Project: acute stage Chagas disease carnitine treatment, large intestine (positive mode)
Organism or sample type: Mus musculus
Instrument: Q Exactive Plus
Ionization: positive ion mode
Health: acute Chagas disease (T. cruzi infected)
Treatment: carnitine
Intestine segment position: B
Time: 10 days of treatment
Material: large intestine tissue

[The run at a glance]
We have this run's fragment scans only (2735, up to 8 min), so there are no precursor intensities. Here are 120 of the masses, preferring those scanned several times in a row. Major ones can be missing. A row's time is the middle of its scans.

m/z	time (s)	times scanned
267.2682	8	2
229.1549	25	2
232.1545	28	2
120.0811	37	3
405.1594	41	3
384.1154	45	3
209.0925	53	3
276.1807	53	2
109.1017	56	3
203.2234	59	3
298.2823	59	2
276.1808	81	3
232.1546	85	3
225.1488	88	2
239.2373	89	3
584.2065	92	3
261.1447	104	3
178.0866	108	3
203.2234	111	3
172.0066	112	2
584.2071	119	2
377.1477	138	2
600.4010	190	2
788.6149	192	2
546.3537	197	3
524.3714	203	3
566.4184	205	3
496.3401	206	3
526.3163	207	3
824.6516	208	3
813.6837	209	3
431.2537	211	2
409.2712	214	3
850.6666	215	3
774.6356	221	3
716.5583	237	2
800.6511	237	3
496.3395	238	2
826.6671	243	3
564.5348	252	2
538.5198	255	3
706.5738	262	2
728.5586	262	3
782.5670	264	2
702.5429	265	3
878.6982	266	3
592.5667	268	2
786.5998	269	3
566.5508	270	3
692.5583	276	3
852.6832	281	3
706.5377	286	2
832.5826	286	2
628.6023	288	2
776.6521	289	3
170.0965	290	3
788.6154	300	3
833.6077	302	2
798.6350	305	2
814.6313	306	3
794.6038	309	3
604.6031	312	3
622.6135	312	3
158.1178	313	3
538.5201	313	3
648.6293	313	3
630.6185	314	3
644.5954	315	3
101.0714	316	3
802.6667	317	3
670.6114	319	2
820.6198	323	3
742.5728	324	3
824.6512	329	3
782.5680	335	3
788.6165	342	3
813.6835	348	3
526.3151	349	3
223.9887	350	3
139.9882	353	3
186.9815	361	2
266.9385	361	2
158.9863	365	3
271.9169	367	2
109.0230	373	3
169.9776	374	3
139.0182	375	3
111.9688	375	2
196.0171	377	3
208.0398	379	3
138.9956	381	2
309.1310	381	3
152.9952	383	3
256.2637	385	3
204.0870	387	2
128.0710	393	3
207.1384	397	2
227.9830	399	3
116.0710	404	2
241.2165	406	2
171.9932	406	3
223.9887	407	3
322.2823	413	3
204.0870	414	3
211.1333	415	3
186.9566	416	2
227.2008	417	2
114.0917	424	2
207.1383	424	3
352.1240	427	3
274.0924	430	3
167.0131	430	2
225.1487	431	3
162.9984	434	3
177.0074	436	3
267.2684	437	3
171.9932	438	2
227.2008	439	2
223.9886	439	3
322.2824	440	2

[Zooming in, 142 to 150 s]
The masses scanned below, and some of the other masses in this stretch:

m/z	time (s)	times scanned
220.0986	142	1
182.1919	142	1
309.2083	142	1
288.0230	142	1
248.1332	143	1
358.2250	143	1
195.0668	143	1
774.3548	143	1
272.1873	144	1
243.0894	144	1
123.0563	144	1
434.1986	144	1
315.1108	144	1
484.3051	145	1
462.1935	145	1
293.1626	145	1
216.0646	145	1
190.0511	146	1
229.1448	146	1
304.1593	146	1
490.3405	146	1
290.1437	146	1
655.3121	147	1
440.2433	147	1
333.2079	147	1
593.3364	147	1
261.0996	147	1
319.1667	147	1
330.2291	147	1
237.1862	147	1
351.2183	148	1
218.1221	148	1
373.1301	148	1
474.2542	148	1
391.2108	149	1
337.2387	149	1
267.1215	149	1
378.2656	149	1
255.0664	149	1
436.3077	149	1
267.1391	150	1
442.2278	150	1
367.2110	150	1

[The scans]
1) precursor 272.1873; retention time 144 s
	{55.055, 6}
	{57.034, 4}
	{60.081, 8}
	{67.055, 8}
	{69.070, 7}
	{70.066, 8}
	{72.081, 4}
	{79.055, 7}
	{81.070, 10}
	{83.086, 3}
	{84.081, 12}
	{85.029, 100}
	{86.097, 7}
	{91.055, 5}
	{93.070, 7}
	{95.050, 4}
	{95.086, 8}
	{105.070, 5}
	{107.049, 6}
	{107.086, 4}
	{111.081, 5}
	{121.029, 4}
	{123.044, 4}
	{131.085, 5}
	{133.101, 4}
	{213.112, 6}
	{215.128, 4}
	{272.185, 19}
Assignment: Fragments are those of a acylcarnitine. Mass fits CAR 7:1, C14H25NO4, as [M+H]+. The chain is known only by its carbons and double bonds.
Peaks: m/z 55.055 C4H7+; m/z 60.081 C3H10N+; m/z 67.055 C5H7+; m/z 69.070 C5H9+; m/z 70.066 C4H8N+; m/z 72.081 C4H10N+; m/z 79.055 C6H7+ (C8H19NO4 lost); m/z 81.070 C6H9+ (C8H17NO4 lost); m/z 84.081 C5H10N+ (C9H16O4 lost); m/z 85.029 C4H5O2+ (C10H21NO2 lost); m/z 86.097 C5H12N+ (C9H14O4 lost); m/z 91.055 C7H7+; m/z 93.070 C7H9+ (C7H17NO4 lost); m/z 95.086 C7H11+ (C7H15NO4 lost); m/z 105.070 C8H9+; m/z 107.049 C7H7O+; m/z 107.086 C8H11+ (C6H15NO4 lost); m/z 111.081 C7H11O+ (C7H15NO3 lost); m/z 123.044 C7H7O2+; m/z 131.085 C10H11+; m/z 213.112 C11H17O4+ (C3H9N lost); m/z 215.128 C11H19O4+ (C3H7N lost); m/z 272.185 precursor

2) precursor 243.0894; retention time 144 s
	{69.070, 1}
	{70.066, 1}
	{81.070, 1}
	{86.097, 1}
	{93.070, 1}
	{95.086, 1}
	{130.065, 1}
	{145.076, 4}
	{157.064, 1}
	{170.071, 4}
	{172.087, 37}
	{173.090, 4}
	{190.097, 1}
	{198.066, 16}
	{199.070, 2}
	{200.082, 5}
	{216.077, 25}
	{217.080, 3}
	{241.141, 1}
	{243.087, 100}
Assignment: Likely lumichrome, Cc1cc2nc3[nH]c(=O)[nH]c(=O)c3nc2cc1C (C12H10N4O2, [M+H]+).
Peaks: m/z 145.076 C9H9N2+ (C3H2N2O2 lost); m/z 170.071 C10H8N3+ (C2H3NO2 lost); m/z 172.087 C10H10N3+ (C2HNO2 lost); m/z 198.066 C11H8N3O+ (CH3NO lost); m/z 200.082 C11H10N3O+ (HNCO lost); m/z 216.077 C11H10N3O2+ (HCN lost); m/z 243.087 precursor
Possible structures for C12H10N4O2 [M+H]+ (probability): lumichrome, Cc1cc2nc3[nH]c(=O)[nH]c(=O)c3nc2cc1C 0.88; other 0.12

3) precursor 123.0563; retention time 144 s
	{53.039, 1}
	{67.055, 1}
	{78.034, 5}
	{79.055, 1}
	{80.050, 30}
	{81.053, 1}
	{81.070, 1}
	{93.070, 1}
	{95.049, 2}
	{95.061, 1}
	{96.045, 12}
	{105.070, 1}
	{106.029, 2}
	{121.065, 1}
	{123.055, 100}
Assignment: Losses from the precursor: HCN to 96.045, HNCO to 80.050, CH3NO to 78.034. Low-mass fragments fit 96.045 C5H6NO+, 95.049 C6H7O+, 80.050 C5H6N+, 78.034 C5H4N+. No formula scored well. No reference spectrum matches.

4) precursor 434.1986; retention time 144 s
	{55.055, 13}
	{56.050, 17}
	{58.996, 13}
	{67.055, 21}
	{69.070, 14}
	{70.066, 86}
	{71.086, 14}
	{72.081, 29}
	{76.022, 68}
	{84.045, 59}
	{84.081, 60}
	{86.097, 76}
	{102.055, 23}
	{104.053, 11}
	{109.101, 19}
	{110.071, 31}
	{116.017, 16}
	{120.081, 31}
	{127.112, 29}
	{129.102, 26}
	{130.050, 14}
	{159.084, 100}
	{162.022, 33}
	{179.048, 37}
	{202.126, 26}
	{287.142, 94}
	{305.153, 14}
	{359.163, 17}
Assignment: C18H32N3O7S+; most likely C18H31N3O7S as [M+H]+. No structure assigned. Likely class: Carboxylic acids and derivatives.
Peaks: m/z 55.055 C4H7+; m/z 56.050 C3H6N+; m/z 58.996 C2H3S+; m/z 67.055 C5H7+; m/z 69.070 C5H9+; m/z 70.066 C4H8N+; m/z 71.086 C5H11+; m/z 72.081 C4H10N+; m/z 76.022 C2H6NS+; m/z 84.045 C4H6NO+; m/z 84.081 C5H10N+; m/z 86.097 C5H12N+; m/z 102.055 C4H8NO2+; m/z 104.053 C4H10NS+; m/z 109.101 C8H13+; m/z 110.071 C5H8N3+; m/z 116.017 C4H6NOS+; m/z 120.081 C8H10N+; m/z 127.112 C8H15O+; m/z 129.102 C6H13N2O+; m/z 130.050 C5H8NO3+; m/z 159.084 C8H15OS+; m/z 162.022 C5H8NO3S+; m/z 179.048 C5H11N2O3S+; m/z 202.126 C10H20NOS+; m/z 287.142 C13H23N2O3S+ (C5H9NO4 lost); m/z 305.153 C13H25N2O4S+ (C5H7NO3 lost); m/z 359.163 C16H27N2O5S+ (C2H5NO2 lost)
Possible structures for C18H31N3O7S [M+H]+ (probability): CCCCCC(=O)CCSCC(NC(=O)CCC(N)C(=O)O)C(=O)NCC(=O)O (in silico) 0.20; CCCCCC(CC=O)SCC(NC(=O)CCC(N)C(=O)O)C(=O)NCC(=O)O 0.04; other 0.76

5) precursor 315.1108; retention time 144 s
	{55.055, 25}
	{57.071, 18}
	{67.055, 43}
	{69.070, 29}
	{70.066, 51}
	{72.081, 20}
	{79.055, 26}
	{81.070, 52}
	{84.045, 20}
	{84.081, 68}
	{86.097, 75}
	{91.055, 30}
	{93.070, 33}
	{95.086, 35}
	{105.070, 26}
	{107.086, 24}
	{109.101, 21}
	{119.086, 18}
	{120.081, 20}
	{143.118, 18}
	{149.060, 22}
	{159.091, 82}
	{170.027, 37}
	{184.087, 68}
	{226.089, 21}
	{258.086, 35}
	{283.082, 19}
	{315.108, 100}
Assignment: Low-mass fragments fit 159.091 C10H11N2+, 120.081 C8H10N+, 119.086 C9H11+, 109.101 C8H13+, 107.086 C8H11+, 105.070 C8H9+, 95.086 C7H11+, 93.070 C7H9+, 91.055 C7H7+, 86.097 C5H12N+, 84.081 C5H10N+, 84.045 C4H6NO+, 81.070 C6H9+, 79.055 C6H7+, 72.081 C4H10N+, 70.066 C4H8N+, 69.070 C5H9+, 67.055 C5H7+, 57.071 C4H9+, 55.055 C4H7+. No formula scored well. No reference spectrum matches.

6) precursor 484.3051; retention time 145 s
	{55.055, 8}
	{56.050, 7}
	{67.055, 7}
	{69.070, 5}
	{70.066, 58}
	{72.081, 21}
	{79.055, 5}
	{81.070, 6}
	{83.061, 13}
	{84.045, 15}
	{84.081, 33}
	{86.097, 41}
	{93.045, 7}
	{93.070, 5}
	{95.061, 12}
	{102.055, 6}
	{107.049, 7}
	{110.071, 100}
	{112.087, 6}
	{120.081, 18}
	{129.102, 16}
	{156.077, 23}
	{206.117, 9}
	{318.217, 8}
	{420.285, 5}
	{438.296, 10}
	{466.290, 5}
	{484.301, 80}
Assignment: Low-mass fragments fit 156.077 C6H10N3O2+, 120.081 C8H10N+, 112.087 C5H10N3+, 110.071 C5H8N3+, 107.049 C7H7O+, 102.055 C4H8NO2+, 95.061 C5H7N2+, 93.070 C7H9+, 93.045 C5H5N2+, 86.097 C5H12N+, 84.081 C5H10N+, 84.045 C4H6NO+, 83.061 C4H7N2+, 81.070 C6H9+, 72.081 C4H10N+, 70.066 C4H8N+, 69.070 C5H9+, 67.055 C5H7+, 56.050 C3H6N+, 55.055 C4H7+. No formula scored well. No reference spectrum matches.

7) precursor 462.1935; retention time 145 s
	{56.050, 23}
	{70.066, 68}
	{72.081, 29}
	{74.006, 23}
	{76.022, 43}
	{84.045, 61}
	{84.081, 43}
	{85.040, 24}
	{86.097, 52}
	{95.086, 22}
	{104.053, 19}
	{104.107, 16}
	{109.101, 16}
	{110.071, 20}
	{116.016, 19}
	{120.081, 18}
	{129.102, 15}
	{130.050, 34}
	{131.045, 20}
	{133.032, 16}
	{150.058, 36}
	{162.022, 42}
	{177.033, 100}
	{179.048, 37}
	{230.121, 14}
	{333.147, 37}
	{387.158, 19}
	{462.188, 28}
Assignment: C19H32N3O8S+; most likely C19H31N3O8S as [M+H]+. No structure assigned.
Peaks: m/z 56.050 C3H6N+; m/z 70.066 C4H8N+; m/z 72.081 C4H10N+; m/z 74.006 C2H4NS+; m/z 76.022 C2H6NS+; m/z 84.045 C4H6NO+; m/z 84.081 C5H10N+; m/z 85.040 C3H5N2O+; m/z 86.097 C5H12N+; m/z 95.086 C7H11+; m/z 104.053 C4H10NS+; m/z 104.107 C5H14NO+; m/z 109.101 C8H13+; m/z 110.071 C5H8N3+; m/z 116.016 C4H6NOS+; m/z 120.081 C8H10N+; m/z 129.102 C6H13N2O+; m/z 130.050 C5H8NO3+; m/z 131.045 C4H7N2O3+; m/z 133.032 C5H9O2S+; m/z 150.058 C5H12NO2S+; m/z 162.022 C5H8NO3S+; m/z 177.033 C5H9N2O3S+; m/z 230.121 C11H20NO2S+; m/z 333.147 C14H25N2O5S+ (C5H7NO3 lost); m/z 387.158 C17H27N2O6S+ (C2H5NO2 lost); m/z 462.188 precursor
Possible structures for C19H31N3O8S [M+H]+ (probability): CCCCCC1OC(=O)CC1SCC(NC(=O)CCC(N)C(=O)O)C(=O)NCC(=O)O (in silico) 0.08; CCCCC=CC(CC(=O)O)SCC(NC(=O)CCC(N)C(=O)O)C(=O)NCC(=O)O (in silico) 0.03; other 0.89

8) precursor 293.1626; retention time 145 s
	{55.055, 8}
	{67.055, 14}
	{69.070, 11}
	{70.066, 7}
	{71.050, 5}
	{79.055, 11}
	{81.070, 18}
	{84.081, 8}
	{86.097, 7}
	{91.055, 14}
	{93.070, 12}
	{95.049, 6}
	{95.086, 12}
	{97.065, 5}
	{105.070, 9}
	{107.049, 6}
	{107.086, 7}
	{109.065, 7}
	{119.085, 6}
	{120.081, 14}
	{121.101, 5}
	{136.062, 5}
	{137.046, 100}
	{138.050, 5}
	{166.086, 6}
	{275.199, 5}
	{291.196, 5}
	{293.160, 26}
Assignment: Low-mass fragments fit 120.081 C8H10N+, 119.085 C9H11+, 107.086 C8H11+, 105.070 C8H9+, 95.086 C7H11+, 95.049 C6H7O+, 93.070 C7H9+, 91.055 C7H7+, 86.097 C5H12N+, 84.081 C5H10N+, 81.070 C6H9+, 79.055 C6H7+, 71.050 C4H7O+, 70.066 C4H8N+, 69.070 C5H9+, 67.055 C5H7+, 55.055 C4H7+. No formula scored well. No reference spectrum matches.

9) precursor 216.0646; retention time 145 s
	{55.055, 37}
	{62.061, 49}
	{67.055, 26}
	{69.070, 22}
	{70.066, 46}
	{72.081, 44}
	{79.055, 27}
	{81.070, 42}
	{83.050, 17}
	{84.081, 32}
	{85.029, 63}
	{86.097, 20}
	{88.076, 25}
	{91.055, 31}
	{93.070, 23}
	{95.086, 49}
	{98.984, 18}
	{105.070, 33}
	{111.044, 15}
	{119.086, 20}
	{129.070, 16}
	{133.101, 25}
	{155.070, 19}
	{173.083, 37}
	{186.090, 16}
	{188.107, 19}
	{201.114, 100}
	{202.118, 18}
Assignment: Tentative composition C5H15NO6P+. The call may need more than this one scan.
Peaks: m/z 55.055 C4H7+; m/z 62.061 C2H8NO+ (C3H7O5P lost); m/z 67.055 C5H7+; m/z 69.070 C5H9+; m/z 70.066 C4H8N+; m/z 72.081 C4H10N+ (CH5O6P lost); m/z 83.050 C5H7O+; m/z 84.081 C5H10N+; m/z 85.029 C4H5O2+; m/z 86.097 C5H12N+ (H3O6P lost); m/z 88.076 C4H10NO+ (CH5O5P lost); m/z 98.984 H4O4P+ (C5H11NO2 lost)

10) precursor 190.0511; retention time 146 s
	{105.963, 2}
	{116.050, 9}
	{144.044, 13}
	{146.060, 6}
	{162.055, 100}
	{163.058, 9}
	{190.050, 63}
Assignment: Likely Kynurenic acid, O=C(O)c1cc(=O)c2ccccc2[nH]1 (C10H7NO3, [M+H]+).
Peaks: m/z 116.050 C8H6N+ (C2H2O3 lost); m/z 144.044 C9H6NO+ (CH2O2 lost); m/z 146.060 C9H8NO+ (CO2 lost); m/z 162.055 C9H8NO2+ (CO lost); m/z 190.050 precursor
Possible structures for C10H7NO3 [M+H]+ (probability): Kynurenic acid, O=C(O)c1cc(=O)c2ccccc2[nH]1 0.79; 8-hydroxy-2-quinolinecarboxylic acid, O=C(O)c1ccc2cccc(O)c2n1 0.05; other 0.16

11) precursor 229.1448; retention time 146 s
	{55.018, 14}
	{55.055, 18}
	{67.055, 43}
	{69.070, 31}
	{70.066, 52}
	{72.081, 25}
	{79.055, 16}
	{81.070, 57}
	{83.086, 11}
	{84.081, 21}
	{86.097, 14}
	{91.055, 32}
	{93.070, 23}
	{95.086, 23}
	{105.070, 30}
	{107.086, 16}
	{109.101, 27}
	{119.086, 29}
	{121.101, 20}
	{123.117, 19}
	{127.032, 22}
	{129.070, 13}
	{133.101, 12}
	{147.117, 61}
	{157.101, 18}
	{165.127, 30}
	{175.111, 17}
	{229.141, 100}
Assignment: Candidate ion formulas, none certain: C13H17N4+, score 0.87. If right, neutral C13H16N4, [M+H]+. If C13H17N4+: fragment formulas: 147.117 C11H15+, 133.101 C10H13+, 129.070 C10H9+, 123.117 C9H15+, 121.101 C9H13+, 119.086 C9H11+, 109.101 C8H13+, 107.086 C8H11+, 105.070 C8H9+, 95.086 C7H11+, 93.070 C7H9+, 91.055 C7H7+, 86.097 C5H12N+, 84.081 C5H10N+, 83.086 C6H11+, 81.070 C6H9+, 79.055 C6H7+, 72.081 C4H10N+, 70.066 C4H8N+, 69.070 C5H9+, 67.055 C5H7+, 55.055 C4H7+. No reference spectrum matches.

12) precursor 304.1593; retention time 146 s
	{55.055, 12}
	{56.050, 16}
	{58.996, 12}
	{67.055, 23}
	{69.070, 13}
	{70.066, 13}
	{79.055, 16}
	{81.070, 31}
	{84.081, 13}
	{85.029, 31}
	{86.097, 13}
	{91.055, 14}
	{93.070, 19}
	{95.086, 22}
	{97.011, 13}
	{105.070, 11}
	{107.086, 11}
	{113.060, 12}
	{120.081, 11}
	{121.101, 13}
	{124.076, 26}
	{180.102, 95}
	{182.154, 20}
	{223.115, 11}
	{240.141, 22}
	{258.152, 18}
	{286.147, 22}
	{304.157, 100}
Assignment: Candidate ion formulas, none certain: C14H26NO4S+, score 0.68. If right, neutral C14H25NO4S, [M+H]+. If C14H26NO4S+: assigned ions: 286.147 C14H24NO3S+, 258.152 C13H24NO2S+, 240.141 C13H22NOS+, 223.115 C13H19OS+, 182.154 C11H20NO+, 180.102 C10H14NO2+, 124.076 C7H10NO+, 121.101 C9H13+, 120.081 C8H10N+, 113.060 C6H9O2+, 107.086 C8H11+, 105.070 C8H9+, 97.011 C5H5S+, 95.086 C7H11+, 93.070 C7H9+, 91.055 C7H7+, 86.097 C5H12N+, 85.029 C4H5O2+, 84.081 C5H10N+, 81.070 C6H9+, 79.055 C6H7+, 70.066 C4H8N+, 69.070 C5H9+, 67.055 C5H7+, 58.996 C2H3S+, 56.050 C3H6N+, 55.055 C4H7+. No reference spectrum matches.

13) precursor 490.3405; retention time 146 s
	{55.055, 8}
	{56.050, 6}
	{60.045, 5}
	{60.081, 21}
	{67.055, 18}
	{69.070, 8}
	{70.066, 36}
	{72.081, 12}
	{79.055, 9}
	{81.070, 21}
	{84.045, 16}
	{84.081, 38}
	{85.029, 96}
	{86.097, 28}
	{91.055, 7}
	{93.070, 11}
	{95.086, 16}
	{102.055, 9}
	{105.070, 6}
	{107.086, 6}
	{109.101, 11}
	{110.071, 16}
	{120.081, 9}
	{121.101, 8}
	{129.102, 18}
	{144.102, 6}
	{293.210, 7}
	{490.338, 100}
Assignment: Low-mass fragments fit 121.101 C9H13+, 120.081 C8H10N+, 110.071 C5H8N3+, 109.101 C8H13+, 107.086 C8H11+, 105.070 C8H9+, 102.055 C4H8NO2+, 95.086 C7H11+, 93.070 C7H9+, 91.055 C7H7+, 86.097 C5H12N+, 85.029 C4H5O2+, 84.081 C5H10N+, 84.045 C4H6NO+, 81.070 C6H9+, 79.055 C6H7+, 72.081 C4H10N+, 70.066 C4H8N+, 69.070 C5H9+, 67.055 C5H7+, 60.081 C3H10N+, 60.045 C2H6NO+, 56.050 C3H6N+, 55.055 C4H7+. No formula scored well. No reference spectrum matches.

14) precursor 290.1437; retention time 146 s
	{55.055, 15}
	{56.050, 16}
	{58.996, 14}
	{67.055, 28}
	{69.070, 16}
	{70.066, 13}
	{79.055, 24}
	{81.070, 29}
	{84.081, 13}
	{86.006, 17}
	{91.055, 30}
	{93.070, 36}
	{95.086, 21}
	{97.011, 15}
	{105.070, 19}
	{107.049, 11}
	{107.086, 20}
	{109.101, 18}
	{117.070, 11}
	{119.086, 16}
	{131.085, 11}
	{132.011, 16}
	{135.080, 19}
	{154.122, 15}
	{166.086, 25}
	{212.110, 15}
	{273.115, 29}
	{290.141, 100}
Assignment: Tentative composition C13H24NO4S+.
Peaks: m/z 55.055 C4H7+; m/z 56.050 C3H6N+; m/z 58.996 C2H3S+; m/z 67.055 C5H7+; m/z 69.070 C5H9+; m/z 70.066 C4H8N+; m/z 79.055 C6H7+; m/z 81.070 C6H9+; m/z 84.081 C5H10N+; m/z 86.006 C3H4NS+; m/z 91.055 C7H7+; m/z 93.070 C7H9+ (C6H15NO4S lost); m/z 95.086 C7H11+ (C6H13NO4S lost); m/z 97.011 C5H5S+ (C8H19NO4 lost); m/z 105.070 C8H9+; m/z 107.049 C7H7O+; m/z 107.086 C8H11+ (C5H13NO4S lost); m/z 109.101 C8H13+ (C5H11NO4S lost); m/z 117.070 C9H9+; m/z 119.086 C9H11+; m/z 131.085 C10H11+; m/z 132.011 C4H6NO2S+ (C9H18O2 lost); m/z 135.080 C9H11O+; m/z 154.122 C9H16NO+ (C4H8O3S lost); m/z 166.086 C9H12NO2+; m/z 212.110 C11H18NOS+ (C2H6O3 lost); m/z 273.115 C13H21O4S+ (NH3 lost); m/z 290.141 precursor

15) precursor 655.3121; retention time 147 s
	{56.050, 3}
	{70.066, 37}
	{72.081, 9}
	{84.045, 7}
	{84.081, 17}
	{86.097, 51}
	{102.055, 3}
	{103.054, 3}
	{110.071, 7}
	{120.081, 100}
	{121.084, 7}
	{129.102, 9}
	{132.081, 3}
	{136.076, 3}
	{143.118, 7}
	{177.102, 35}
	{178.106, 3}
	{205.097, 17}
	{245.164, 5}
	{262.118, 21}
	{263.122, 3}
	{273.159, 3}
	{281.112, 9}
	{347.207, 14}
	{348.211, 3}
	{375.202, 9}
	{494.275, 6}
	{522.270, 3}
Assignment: [M+H]+ of C32H42N6O9; a weak lead is CC(C)CC(NC(=O)CNC(=O)C(Cc1ccccc1)NC(=O)CN)C(=O)NC(Cc1ccccc1)C(=O)NC(CC(=O)O)C(=O)O or something close to it.
Peaks: m/z 70.066 C4H8N+; m/z 72.081 C4H10N+; m/z 84.045 C4H6NO+; m/z 84.081 C5H10N+; m/z 86.097 C5H12N+; m/z 110.071 C5H8N3+; m/z 120.081 C8H10N+; m/z 129.102 C6H13N2O+; m/z 143.118 C7H15N2O+; m/z 177.102 C10H13N2O+; m/z 205.097 C11H13N2O2+
Possible structures for C32H42N6O9 [M+H]+ (probability): CC(C)CC(NC(=O)CNC(=O)C(Cc1ccccc1)NC(=O)CN)C(=O)NC(Cc1ccccc1)C(=O)NC(CC(=O)O)C(=O)O 0.35; CCC(C)C(NC(=O)CNC(=O)C(Cc1ccccc1)NC(=O)CN)C(=O)NC(Cc1ccccc1)C(=O)NC(CC(=O)O)C(=O)O (in silico) 0.03; other 0.62

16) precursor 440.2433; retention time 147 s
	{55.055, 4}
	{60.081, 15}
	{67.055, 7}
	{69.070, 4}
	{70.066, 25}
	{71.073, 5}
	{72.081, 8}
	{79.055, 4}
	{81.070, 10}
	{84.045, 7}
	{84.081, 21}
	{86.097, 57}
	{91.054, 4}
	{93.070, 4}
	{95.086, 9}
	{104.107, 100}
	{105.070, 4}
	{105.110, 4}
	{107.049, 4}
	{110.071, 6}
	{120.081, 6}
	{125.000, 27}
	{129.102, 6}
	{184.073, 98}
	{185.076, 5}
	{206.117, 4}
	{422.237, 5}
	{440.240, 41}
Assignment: A weak lead: PC 11:0, C19H38NO8P, [M+H]+.
Peaks: m/z 60.081 C3H10N+; m/z 67.055 C5H7+; m/z 69.070 C5H9+; m/z 70.066 C4H8N+; m/z 72.081 C4H10N+; m/z 79.055 C6H7+; m/z 81.070 C6H9+; m/z 84.045 C4H6NO+; m/z 84.081 C5H10N+; m/z 86.097 C5H12N+; m/z 91.054 C7H7+; m/z 93.070 C7H9+; m/z 95.086 C7H11+; m/z 104.107 C5H14NO+; m/z 107.049 C7H7O+; m/z 120.081 C8H10N+; m/z 125.000 C2H6O4P+; m/z 184.073 C5H15NO4P+; m/z 206.117 C12H16NO2+; m/z 440.240 precursor

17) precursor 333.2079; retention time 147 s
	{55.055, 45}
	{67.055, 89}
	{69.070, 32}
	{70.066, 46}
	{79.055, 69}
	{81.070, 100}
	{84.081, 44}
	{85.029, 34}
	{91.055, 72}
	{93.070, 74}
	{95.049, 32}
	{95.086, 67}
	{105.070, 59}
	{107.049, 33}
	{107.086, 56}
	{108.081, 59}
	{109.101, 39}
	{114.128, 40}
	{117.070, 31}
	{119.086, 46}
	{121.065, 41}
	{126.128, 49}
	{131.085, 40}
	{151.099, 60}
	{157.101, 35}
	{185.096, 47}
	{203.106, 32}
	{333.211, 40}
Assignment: Low-mass fragments fit 157.101 C12H13+, 131.085 C10H11+, 126.128 C8H16N+, 119.086 C9H11+, 117.070 C9H9+, 114.128 C7H16N+, 109.101 C8H13+, 108.081 C7H10N+, 107.086 C8H11+, 105.070 C8H9+, 95.086 C7H11+, 95.049 C6H7O+, 93.070 C7H9+, 91.055 C7H7+, 85.029 C4H5O2+, 84.081 C5H10N+, 81.070 C6H9+, 79.055 C6H7+, 70.066 C4H8N+, 69.070 C5H9+, 67.055 C5H7+, 55.055 C4H7+. Candidate ion formulas, none certain: C21H25N4+, score 0.19. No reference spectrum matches.

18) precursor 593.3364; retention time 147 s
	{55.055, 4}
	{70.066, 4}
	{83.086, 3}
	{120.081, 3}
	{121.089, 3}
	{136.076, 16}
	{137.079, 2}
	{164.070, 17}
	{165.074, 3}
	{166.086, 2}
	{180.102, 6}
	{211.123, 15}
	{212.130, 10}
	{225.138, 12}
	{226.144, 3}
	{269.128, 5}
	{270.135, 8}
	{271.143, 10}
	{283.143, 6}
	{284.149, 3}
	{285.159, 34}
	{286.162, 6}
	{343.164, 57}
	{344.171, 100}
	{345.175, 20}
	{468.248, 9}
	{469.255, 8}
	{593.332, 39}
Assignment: Tentative composition C33H45N4O6+. A better scan would help confirm this.
Peaks: m/z 136.076 C8H10NO+; m/z 164.070 C9H10NO2+; m/z 180.102 C10H14NO2+; m/z 211.123 C14H15N2+; m/z 212.130 C11H18NO3+; m/z 225.138 C15H17N2+; m/z 269.128 C16H17N2O2+; m/z 270.135 C13H20NO5+; m/z 271.143 C13H21NO5+•; m/z 283.143 C17H19N2O2+; m/z 285.159 C17H21N2O2+; m/z 343.164 C19H23N2O4+; m/z 344.171 C14H24N4O6+•; m/z 468.248 C26H34N3O5+ (C7H11NO lost); m/z 593.332 precursor
Possible structures for C33H44N4O6 [M+H]+ (probability): CCC1=C(C)C(CC2=NC(=Cc3[nH]c(CC4NC(=O)C(C)C4CC)c(C)c3CCC(=O)O)C(CCC(=O)O)=C2C)NC1=O (in silico) 0.10; other 0.90

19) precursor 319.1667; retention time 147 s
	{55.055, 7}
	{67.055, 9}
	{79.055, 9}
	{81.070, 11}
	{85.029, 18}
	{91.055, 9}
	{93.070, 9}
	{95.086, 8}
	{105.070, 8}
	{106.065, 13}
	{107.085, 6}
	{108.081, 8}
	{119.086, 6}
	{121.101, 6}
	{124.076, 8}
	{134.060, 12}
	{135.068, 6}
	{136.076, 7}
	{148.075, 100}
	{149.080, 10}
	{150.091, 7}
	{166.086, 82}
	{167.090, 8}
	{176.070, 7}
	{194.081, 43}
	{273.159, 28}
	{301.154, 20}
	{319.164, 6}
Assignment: C17H23N2O4+; most likely C17H22N2O4 as [M+H]+. No structure assigned.
Peaks: m/z 55.055 C4H7+; m/z 67.055 C5H7+; m/z 79.055 C6H7+; m/z 81.070 C6H9+; m/z 85.029 C4H5O2+; m/z 91.055 C7H7+; m/z 93.070 C7H9+; m/z 95.086 C7H11+; m/z 105.070 C8H9+; m/z 106.065 C7H8N+; m/z 107.085 C8H11+; m/z 108.081 C7H10N+; m/z 119.086 C9H11+; m/z 121.101 C9H13+ (C8H10N2O4 lost); m/z 124.076 C7H10NO+ (C10H13NO3 lost); m/z 134.060 C8H8NO+ (C9H15NO3 lost); m/z 136.076 C8H10NO+ (C9H13NO3 lost); m/z 148.075 C9H10NO+ (C8H13NO3 lost); m/z 150.091 C9H12NO+ (C8H11NO3 lost); m/z 166.086 C9H12NO2+ (C8H11NO2 lost); m/z 176.070 C10H10NO2+ (C7H13NO2 lost); m/z 194.081 C10H12NO3+ (C7H11NO lost); m/z 273.159 C16H21N2O2+ (CH2O2 lost); m/z 301.154 C17H21N2O3+ (H2O lost); m/z 319.164 precursor

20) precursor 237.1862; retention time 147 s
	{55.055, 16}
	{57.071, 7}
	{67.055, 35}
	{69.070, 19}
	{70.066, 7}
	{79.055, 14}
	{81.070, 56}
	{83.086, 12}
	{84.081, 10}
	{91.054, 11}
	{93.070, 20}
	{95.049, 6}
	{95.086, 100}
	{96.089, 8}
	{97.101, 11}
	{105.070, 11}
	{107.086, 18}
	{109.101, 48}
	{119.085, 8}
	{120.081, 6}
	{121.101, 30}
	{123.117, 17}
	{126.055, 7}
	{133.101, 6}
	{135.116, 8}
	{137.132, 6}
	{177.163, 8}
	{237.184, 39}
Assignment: Low-mass fragments fit 137.132 C10H17+, 135.116 C10H15+, 133.101 C10H13+, 123.117 C9H15+, 121.101 C9H13+, 119.085 C9H11+, 109.101 C8H13+, 107.086 C8H11+, 105.070 C8H9+, 97.101 C7H13+, 95.086 C7H11+, 95.049 C6H7O+, 93.070 C7H9+, 91.054 C7H7+, 83.086 C6H11+, 81.070 C6H9+, 79.055 C6H7+, 69.070 C5H9+, 67.055 C5H7+, 57.071 C4H9+, 55.055 C4H7+. No formula scored well. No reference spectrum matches.

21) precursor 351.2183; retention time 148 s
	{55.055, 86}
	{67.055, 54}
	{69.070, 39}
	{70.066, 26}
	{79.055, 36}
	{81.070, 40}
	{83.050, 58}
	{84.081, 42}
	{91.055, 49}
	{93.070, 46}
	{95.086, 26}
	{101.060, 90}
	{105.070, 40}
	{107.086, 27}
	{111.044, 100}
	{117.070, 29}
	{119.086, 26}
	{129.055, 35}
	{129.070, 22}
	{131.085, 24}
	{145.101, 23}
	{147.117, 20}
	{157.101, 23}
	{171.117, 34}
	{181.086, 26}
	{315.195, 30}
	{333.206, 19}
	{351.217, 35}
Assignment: Low-mass fragments fit 171.117 C13H15+, 157.101 C12H13+, 147.117 C11H15+, 145.101 C11H13+, 131.085 C10H11+, 129.070 C10H9+, 119.086 C9H11+, 117.070 C9H9+, 107.086 C8H11+, 105.070 C8H9+, 101.060 C5H9O2+, 95.086 C7H11+, 93.070 C7H9+, 91.055 C7H7+, 84.081 C5H10N+, 83.050 C5H7O+, 81.070 C6H9+, 79.055 C6H7+, 70.066 C4H8N+, 69.070 C5H9+, 67.055 C5H7+, 55.055 C4H7+. No formula scored well. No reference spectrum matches.

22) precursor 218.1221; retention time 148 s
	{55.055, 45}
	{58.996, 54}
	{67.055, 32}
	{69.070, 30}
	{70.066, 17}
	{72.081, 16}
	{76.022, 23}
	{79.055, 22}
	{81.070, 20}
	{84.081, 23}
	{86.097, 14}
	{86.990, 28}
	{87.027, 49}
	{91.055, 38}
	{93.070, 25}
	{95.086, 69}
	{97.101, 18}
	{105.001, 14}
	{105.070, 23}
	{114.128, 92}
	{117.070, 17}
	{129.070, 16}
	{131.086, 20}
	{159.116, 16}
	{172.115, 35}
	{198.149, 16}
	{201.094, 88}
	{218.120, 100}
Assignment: C10H20NO2S+; most likely C10H19NO2S as [M+H]+. No structure assigned.
Peaks: m/z 55.055 C4H7+ (C6H13NO2S lost); m/z 58.996 C2H3S+ (C8H17NO2 lost); m/z 67.055 C5H7+ (C5H13NO2S lost); m/z 69.070 C5H9+ (C5H11NO2S lost); m/z 70.066 C4H8N+ (C6H12O2S lost); m/z 72.081 C4H10N+ (C6H10O2S lost); m/z 76.022 C2H6NS+ (C8H14O2 lost); m/z 79.055 C6H7+; m/z 81.070 C6H9+ (C4H11NO2S lost); m/z 84.081 C5H10N+ (C5H10O2S lost); m/z 86.097 C5H12N+ (C5H8O2S lost); m/z 86.990 C3H3OS+ (C7H17NO lost); m/z 87.027 C4H7S+ (C6H13NO2 lost); m/z 91.055 C7H7+; m/z 93.070 C7H9+; m/z 95.086 C7H11+ (C3H9NO2S lost); m/z 97.101 C7H13+ (C3H7NO2S lost); m/z 105.001 C3H5O2S+ (C7H15N lost); m/z 105.070 C8H9+; m/z 114.128 C7H16N+ (C3H4O2S lost); m/z 117.070 C9H9+; m/z 131.086 C10H11+; m/z 172.115 C9H18NS+ (CH2O2 lost); m/z 201.094 C10H17O2S+ (NH3 lost); m/z 218.120 precursor

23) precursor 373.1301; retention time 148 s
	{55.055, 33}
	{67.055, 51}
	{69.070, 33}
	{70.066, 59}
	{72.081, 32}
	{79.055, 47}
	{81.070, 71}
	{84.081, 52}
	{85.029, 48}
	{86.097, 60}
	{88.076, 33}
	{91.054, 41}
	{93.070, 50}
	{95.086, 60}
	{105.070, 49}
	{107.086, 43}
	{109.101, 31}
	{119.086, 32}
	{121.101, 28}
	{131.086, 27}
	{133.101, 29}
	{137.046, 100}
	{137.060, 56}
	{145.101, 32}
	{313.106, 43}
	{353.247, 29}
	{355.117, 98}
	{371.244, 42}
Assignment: Low-mass fragments fit 145.101 C11H13+, 133.101 C10H13+, 131.086 C10H11+, 121.101 C9H13+, 119.086 C9H11+, 109.101 C8H13+, 107.086 C8H11+, 105.070 C8H9+, 95.086 C7H11+, 93.070 C7H9+, 91.054 C7H7+, 88.076 C4H10NO+, 86.097 C5H12N+, 85.029 C4H5O2+, 84.081 C5H10N+, 81.070 C6H9+, 79.055 C6H7+, 72.081 C4H10N+, 70.066 C4H8N+, 69.070 C5H9+, 67.055 C5H7+, 55.055 C4H7+. No formula scored well. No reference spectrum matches.

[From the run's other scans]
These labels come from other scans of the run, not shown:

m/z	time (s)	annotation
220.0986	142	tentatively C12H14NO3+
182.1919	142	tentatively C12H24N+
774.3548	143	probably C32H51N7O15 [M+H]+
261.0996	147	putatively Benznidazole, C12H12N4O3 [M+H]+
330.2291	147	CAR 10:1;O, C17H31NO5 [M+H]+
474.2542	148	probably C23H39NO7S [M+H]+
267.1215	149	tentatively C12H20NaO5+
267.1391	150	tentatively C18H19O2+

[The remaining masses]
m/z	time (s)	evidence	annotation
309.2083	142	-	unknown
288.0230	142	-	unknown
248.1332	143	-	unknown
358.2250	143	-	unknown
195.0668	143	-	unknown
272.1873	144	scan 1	CAR 7:1, C14H25NO4 [M+H]+
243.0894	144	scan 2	likely lumichrome, C12H10N4O2 [M+H]+
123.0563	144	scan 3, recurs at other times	unknown (perhaps background, or a peak's tail)
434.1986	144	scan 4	probably C18H31N3O7S [M+H]+
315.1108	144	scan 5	unknown
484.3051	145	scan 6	unknown
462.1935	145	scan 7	probably C19H31N3O8S [M+H]+
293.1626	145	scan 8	unknown
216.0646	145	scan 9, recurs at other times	tentatively C5H15NO6P+ (perhaps background, or a peak's tail)
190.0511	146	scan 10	likely Kynurenic acid, C10H7NO3 [M+H]+
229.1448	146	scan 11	unknown
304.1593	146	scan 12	unknown
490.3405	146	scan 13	unknown
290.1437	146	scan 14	tentatively C13H24NO4S+
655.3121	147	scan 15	tentatively CC(C)CC(NC(=O)CNC(=O)C(Cc1ccccc1)NC(=O)CN)C(=O)NC(Cc1ccccc1)C(=O)NC(CC(=O)O)C(=O)O or an isomer, C32H42N6O9 [M+H]+
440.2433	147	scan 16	tentatively PC 11:0, C19H38NO8P [M+H]+
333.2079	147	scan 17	unknown
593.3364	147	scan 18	tentatively C33H45N4O6+
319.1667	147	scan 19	probably C17H22N2O4 [M+H]+
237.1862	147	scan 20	unknown
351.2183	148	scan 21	unknown
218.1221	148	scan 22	probably C10H19NO2S [M+H]+
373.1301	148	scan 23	unknown
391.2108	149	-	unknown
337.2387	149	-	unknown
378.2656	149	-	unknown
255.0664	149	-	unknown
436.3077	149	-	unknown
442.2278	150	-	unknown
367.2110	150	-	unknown